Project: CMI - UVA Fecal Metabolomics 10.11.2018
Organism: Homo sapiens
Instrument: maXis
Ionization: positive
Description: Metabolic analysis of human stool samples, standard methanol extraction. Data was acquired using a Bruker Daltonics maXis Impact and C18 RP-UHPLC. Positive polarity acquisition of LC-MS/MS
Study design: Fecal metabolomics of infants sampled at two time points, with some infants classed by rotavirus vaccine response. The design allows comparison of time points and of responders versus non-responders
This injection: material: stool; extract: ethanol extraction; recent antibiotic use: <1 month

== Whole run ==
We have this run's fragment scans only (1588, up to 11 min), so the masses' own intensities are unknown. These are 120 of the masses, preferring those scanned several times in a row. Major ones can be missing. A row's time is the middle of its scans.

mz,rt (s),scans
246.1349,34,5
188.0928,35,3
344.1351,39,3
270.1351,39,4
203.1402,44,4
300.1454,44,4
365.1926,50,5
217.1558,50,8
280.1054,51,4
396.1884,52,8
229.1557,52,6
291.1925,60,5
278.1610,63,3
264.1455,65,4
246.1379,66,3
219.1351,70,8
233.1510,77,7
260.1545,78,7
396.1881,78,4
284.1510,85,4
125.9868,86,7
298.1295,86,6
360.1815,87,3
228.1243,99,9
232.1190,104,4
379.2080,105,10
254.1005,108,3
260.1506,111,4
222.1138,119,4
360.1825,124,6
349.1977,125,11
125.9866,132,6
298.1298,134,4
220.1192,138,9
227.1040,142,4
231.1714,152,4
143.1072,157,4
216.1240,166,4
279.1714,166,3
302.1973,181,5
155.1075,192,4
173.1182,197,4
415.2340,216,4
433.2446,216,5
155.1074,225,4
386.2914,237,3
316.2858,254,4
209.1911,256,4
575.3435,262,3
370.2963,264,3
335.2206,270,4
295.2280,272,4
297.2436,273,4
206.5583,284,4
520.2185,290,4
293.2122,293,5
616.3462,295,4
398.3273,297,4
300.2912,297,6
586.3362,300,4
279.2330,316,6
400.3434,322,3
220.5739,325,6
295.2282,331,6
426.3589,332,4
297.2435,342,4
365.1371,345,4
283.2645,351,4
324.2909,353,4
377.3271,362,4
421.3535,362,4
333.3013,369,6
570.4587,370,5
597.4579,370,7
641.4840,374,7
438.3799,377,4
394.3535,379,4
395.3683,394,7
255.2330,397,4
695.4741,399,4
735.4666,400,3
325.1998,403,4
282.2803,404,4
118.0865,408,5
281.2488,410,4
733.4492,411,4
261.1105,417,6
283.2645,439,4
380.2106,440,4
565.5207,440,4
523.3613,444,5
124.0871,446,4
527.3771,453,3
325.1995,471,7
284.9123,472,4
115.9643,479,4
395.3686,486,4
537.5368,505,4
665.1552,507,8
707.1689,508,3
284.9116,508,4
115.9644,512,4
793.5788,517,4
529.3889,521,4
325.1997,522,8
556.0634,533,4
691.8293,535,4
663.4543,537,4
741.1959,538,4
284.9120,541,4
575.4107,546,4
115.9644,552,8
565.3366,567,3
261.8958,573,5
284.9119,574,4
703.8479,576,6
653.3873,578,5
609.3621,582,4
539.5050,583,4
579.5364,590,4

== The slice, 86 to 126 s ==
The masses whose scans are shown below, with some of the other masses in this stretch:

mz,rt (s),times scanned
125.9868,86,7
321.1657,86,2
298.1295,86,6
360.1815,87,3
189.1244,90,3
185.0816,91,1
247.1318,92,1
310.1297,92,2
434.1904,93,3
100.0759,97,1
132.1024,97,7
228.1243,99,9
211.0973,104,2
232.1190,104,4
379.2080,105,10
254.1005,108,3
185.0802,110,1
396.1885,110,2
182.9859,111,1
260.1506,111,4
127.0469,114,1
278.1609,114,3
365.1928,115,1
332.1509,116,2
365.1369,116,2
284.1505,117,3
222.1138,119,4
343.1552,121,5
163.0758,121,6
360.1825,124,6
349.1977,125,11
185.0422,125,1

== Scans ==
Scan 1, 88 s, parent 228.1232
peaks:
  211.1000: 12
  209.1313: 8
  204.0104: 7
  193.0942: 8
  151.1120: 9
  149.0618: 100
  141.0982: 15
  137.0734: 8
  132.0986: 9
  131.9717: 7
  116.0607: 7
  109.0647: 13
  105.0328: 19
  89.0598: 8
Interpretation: Ion formula C11H18NO4+; adduct and structure open. This scan alone may not settle the call. Much of the strong signal is not assigned to this ion.

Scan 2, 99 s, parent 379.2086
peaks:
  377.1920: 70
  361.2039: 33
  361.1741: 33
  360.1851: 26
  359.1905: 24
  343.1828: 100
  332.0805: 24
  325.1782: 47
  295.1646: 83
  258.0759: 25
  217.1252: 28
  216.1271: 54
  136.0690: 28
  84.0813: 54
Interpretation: Tentative composition C16H31N2O8+. This scan alone may not settle the call.

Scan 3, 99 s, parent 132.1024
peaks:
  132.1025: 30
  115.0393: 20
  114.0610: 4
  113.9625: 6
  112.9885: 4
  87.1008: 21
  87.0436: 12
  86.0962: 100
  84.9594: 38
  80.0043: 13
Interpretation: [M+H]+ of C6H13NO2; a weak lead is Leucine, CC(C)CC(N)C(=O)O or something close to it. Estimated probability 0.57. Likely class: Carboxylic acids and derivatives. This scan alone may not settle the call.

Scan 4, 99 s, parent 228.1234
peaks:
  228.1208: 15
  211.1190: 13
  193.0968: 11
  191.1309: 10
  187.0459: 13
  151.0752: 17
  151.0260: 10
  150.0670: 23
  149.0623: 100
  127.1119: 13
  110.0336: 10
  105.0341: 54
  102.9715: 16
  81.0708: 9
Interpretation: Assigned ions: 151.0752 C9H11O2+, 127.1119 C8H15O+, 105.0341 C7H5O+, 81.0708 C6H9+. Tentative composition C11H18NO4+. Much of the strong signal is not assigned to this ion.

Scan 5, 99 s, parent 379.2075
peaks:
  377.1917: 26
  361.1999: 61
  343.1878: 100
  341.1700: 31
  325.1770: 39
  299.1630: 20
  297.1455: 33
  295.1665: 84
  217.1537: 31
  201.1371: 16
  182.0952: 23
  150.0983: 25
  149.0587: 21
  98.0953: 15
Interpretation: Tentative composition C16H31N2O8+. This scan alone may not settle the call.

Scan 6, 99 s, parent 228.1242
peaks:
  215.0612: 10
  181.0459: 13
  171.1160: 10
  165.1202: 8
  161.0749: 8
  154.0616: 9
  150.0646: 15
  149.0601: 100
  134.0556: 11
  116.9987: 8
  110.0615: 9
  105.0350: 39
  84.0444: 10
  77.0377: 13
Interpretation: Assigned ions: 149.0601 C9H9O2+, 84.0444 C4H6NO+. Tentative composition C11H18NO4+. Estimated probability 0.83.

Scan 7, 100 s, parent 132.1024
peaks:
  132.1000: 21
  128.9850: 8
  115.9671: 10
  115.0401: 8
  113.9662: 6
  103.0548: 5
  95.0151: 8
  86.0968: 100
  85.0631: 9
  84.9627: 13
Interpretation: [M+H]+ of C6H13NO2; a weak lead is Leucine, CC(C)CC(N)C(=O)O or something close to it. Estimated probability 0.57. Likely class: Carboxylic acids and derivatives. This scan alone may not settle the call.

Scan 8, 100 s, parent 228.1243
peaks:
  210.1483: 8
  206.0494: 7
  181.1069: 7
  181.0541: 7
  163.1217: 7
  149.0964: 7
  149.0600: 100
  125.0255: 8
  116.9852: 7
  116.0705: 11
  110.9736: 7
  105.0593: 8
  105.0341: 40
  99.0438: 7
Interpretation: Assigned product ions: 149.0600 C9H9O2+, 105.0341 C7H5O+. Tentative composition C11H18NO4+. Estimated probability 0.88.

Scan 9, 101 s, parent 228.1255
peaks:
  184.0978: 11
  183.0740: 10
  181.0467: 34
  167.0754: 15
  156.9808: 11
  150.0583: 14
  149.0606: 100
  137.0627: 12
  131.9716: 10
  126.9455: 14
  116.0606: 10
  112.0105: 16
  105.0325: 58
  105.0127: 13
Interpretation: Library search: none. Formula: undetermined. Mass differences fit C3H9NO2 to 137.0627.

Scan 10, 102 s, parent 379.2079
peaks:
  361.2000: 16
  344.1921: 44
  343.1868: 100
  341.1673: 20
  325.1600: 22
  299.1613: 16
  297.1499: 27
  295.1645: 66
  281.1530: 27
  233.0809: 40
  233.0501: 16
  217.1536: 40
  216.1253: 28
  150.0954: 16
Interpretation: Tentative composition C16H31N2O8+. This scan alone may not settle the call.

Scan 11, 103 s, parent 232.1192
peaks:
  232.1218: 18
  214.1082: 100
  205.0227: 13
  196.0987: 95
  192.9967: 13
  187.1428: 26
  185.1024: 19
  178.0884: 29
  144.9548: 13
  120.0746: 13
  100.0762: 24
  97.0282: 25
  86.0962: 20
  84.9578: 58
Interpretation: Tentative composition C10H18NO5+. Much of the strong signal is not assigned to this ion.

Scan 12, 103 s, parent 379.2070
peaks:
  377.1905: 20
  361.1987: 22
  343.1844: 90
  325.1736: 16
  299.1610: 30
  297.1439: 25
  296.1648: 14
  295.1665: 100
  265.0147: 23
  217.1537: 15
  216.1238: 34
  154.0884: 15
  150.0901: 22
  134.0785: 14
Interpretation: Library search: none. Formula: undetermined. Mass differences fit 2 H2O to 343.1844, C6H10O5 to 217.1537.

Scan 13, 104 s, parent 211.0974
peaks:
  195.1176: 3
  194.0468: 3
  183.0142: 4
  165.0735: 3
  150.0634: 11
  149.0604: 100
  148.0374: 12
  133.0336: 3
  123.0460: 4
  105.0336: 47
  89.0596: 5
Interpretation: Likely 2-(2-Hydroxyethoxy)ethyl benzoate, O=C(OCCOCCO)c1ccccc1 (C11H14O4, [M+H]+). Estimated probability 0.77. Likely class: Benzene and substituted derivatives. This scan alone may not settle the call.
Chance of each structure for C11H14O4 [M+H]+:
  2-(2-Hydroxyethoxy)ethyl benzoate, O=C(OCCOCCO)c1ccccc1 (0.77)
  not listed (0.23)

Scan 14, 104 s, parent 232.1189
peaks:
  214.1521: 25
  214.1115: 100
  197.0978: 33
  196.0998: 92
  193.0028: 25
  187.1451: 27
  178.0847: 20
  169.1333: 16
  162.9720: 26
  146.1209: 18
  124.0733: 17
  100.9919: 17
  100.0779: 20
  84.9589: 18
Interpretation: Tentative composition C10H18NO5+. Much of the strong signal is not assigned to this ion.

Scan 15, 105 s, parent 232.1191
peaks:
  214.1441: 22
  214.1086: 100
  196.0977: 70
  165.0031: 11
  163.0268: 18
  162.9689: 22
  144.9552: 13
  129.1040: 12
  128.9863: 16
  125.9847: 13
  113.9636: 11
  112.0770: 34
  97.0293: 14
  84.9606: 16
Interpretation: Tentative composition C10H18NO5+. Estimated probability 0.83.

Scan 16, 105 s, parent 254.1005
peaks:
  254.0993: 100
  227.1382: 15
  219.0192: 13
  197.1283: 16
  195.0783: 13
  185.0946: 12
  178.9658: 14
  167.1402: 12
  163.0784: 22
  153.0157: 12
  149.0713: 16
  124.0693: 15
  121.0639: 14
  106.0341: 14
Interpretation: Tentative composition C10H17NNaO5+. Another ion of the same compound would help confirm this.

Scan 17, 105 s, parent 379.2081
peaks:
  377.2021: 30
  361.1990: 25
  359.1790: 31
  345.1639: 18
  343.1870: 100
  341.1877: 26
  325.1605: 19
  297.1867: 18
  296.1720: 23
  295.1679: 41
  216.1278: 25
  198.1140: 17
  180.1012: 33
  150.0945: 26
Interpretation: Assigned product ions: 361.1990 C16H29N2O7+, 343.1870 C16H27N2O6+, 325.1605 C12H25N2O8+, 296.1720 C12H26NO7+. Tentative composition C16H31N2O8+.

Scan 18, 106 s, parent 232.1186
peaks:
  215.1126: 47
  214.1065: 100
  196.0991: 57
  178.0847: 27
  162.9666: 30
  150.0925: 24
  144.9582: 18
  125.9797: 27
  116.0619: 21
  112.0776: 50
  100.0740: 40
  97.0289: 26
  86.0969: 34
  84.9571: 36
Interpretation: Tentative composition C10H18NO5+. This scan alone may not settle the call. Much of the strong signal is not assigned to this ion.

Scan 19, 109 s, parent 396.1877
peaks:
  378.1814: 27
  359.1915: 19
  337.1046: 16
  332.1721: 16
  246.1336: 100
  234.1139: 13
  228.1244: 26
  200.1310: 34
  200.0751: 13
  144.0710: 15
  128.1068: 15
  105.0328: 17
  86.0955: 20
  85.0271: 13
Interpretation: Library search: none. Formula: undetermined. Mass differences fit CH2O2 + H2O to 332.1721.

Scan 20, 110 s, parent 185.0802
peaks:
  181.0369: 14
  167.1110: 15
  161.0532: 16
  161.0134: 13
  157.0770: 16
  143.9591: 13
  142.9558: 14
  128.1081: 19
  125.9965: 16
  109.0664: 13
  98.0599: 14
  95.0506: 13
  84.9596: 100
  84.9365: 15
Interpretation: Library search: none. Formula: undetermined.

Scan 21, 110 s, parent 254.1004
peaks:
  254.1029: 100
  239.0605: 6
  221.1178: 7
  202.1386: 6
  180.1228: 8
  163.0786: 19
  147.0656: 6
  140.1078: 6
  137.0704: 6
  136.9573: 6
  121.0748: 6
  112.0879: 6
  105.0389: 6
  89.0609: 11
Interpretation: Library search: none. Formula: undetermined. By mass alone: 140.1078 C8H14NO+.

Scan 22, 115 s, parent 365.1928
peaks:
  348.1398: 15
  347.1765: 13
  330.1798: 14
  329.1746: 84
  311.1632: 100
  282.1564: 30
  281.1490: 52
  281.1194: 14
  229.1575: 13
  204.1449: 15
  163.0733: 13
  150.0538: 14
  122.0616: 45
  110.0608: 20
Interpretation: Ion formula C15H29N2O8+; adduct and structure open. This scan alone may not settle the call.

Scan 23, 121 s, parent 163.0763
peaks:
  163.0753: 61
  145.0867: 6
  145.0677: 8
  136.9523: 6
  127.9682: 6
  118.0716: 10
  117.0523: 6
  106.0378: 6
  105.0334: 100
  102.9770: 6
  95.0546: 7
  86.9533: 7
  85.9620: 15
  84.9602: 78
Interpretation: Ion formula C10H11O2+; adduct and structure open. May be an in-source fragment.

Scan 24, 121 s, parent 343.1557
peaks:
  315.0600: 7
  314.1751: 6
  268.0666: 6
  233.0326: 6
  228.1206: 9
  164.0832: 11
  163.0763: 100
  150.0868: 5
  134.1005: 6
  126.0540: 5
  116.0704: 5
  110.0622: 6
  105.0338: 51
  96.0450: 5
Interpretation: [M+H]+ of C20H22O5; a weak lead is Di(propylene glycol) dibenzoate, CC(COCC(C)OC(=O)c1ccccc1)OC(=O)c1ccccc1 or something close to it. Estimated probability 0.67.
Chance of each structure for C20H22O5 [M+H]+:
  Di(propylene glycol) dibenzoate, CC(COCC(C)OC(=O)c1ccccc1)OC(=O)c1ccccc1 (0.43)
  2-(2-benzoyloxypropoxy)propyl benzoate, CC(COC(=O)c1ccccc1)OCC(C)OC(=O)c1ccccc1 (0.23)
  3-(3-benzoyloxypropoxy)propyl benzoate, O=C(OCCCOCCCOC(=O)c1ccccc1)c1ccccc1 (0.06)
  not listed (0.28)

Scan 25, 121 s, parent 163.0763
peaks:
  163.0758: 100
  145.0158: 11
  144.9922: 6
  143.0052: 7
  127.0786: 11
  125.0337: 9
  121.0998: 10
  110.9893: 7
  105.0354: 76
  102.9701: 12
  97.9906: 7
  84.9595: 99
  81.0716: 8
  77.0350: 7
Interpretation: Ion formula C10H11O2+; adduct and structure open. This scan alone may not settle the call. Much of the strong signal is not assigned to this ion.

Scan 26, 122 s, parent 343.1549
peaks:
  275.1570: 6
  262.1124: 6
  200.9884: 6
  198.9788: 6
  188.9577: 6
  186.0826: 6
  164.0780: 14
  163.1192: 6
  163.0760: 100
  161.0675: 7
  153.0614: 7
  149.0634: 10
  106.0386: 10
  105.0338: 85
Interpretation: Peaks explained: 163.0760 C10H11O2+, 105.0338 C7H5O+. Likely Di(propylene glycol) dibenzoate, CC(COCC(C)OC(=O)c1ccccc1)OC(=O)c1ccccc1 or a close isomer (C20H22O5, [M+H]+). Estimated probability 0.75.
Chance of each structure for C20H22O5 [M+H]+:
  Di(propylene glycol) dibenzoate, CC(COCC(C)OC(=O)c1ccccc1)OC(=O)c1ccccc1 (0.43)
  2-(2-benzoyloxypropoxy)propyl benzoate, CC(COC(=O)c1ccccc1)OCC(C)OC(=O)c1ccccc1 (0.22)
  3-(3-benzoyloxypropoxy)propyl benzoate, O=C(OCCCOCCCOC(=O)c1ccccc1)c1ccccc1 (0.08)
  not listed (0.27)

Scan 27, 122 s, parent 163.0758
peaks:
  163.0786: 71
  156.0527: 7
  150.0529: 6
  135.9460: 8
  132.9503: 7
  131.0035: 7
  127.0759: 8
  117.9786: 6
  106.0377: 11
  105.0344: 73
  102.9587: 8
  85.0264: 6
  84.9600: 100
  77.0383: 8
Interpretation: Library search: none. Formula: undetermined. By mass alone: 77.0383 C6H5+.

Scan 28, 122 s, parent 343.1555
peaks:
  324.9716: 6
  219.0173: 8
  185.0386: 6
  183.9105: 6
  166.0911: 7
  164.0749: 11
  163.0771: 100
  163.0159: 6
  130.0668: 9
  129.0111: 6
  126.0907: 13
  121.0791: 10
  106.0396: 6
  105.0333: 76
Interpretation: Ion formula C20H23O5+; adduct and structure open. Much of the strong signal is not assigned to this ion.

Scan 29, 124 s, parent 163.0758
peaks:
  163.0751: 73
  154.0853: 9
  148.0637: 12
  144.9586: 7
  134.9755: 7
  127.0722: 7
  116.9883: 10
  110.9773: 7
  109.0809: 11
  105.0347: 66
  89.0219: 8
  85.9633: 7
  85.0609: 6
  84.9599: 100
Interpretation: Ion formula C10H11O2+; adduct and structure open. This scan alone may not settle the call.

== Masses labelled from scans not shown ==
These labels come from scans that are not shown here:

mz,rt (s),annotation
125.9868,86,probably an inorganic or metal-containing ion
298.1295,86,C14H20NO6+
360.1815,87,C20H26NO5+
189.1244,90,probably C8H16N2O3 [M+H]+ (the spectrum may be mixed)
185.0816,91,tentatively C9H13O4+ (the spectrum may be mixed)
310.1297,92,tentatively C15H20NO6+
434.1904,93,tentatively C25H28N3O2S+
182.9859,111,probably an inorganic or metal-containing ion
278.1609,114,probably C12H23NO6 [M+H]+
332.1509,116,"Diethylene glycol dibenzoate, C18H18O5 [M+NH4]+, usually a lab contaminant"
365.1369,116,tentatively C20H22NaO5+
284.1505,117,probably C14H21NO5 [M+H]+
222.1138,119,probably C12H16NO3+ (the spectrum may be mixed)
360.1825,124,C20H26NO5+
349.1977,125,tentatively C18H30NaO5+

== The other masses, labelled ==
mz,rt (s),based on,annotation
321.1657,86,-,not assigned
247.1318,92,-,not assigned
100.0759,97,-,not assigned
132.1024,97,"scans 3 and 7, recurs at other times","tentatively Leucine or an isomer, C6H13NO2 [M+H]+ (perhaps background, or a peak's tail)"
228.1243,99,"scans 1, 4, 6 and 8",probably C11H18NO4+ (the spectrum may be mixed)
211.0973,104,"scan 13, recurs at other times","likely 2-(2-Hydroxyethoxy)ethyl benzoate, C11H14O4 [M+H]+, usually a lab contaminant (perhaps background, or a peak's tail)"
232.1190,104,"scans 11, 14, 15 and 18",tentatively C10H18NO5+ (the spectrum may be mixed)
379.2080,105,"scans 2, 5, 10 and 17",tentatively C16H31N2O8+
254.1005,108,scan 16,tentatively C10H17NNaO5+
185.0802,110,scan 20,not assigned
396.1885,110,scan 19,not assigned
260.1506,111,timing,probably [M+H-H2O]+ of the molecule that gives 278.1609 (C12H23NO6)
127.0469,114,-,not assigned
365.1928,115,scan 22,probably C15H29N2O8+
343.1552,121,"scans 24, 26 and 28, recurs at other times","likely Di(propylene glycol) dibenzoate or an isomer, C20H22O5 [M+H]+, usually a lab contaminant (perhaps background, or a peak's tail)"
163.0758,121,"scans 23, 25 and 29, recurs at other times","probably C10H11O2+ (perhaps background, or a peak's tail)"
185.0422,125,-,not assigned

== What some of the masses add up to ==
- At 114 s, 2 masses probably come from one molecule, C12H23NO6: 278.1609 [M+H]+ and 260.1506 [M+H-H2O]+.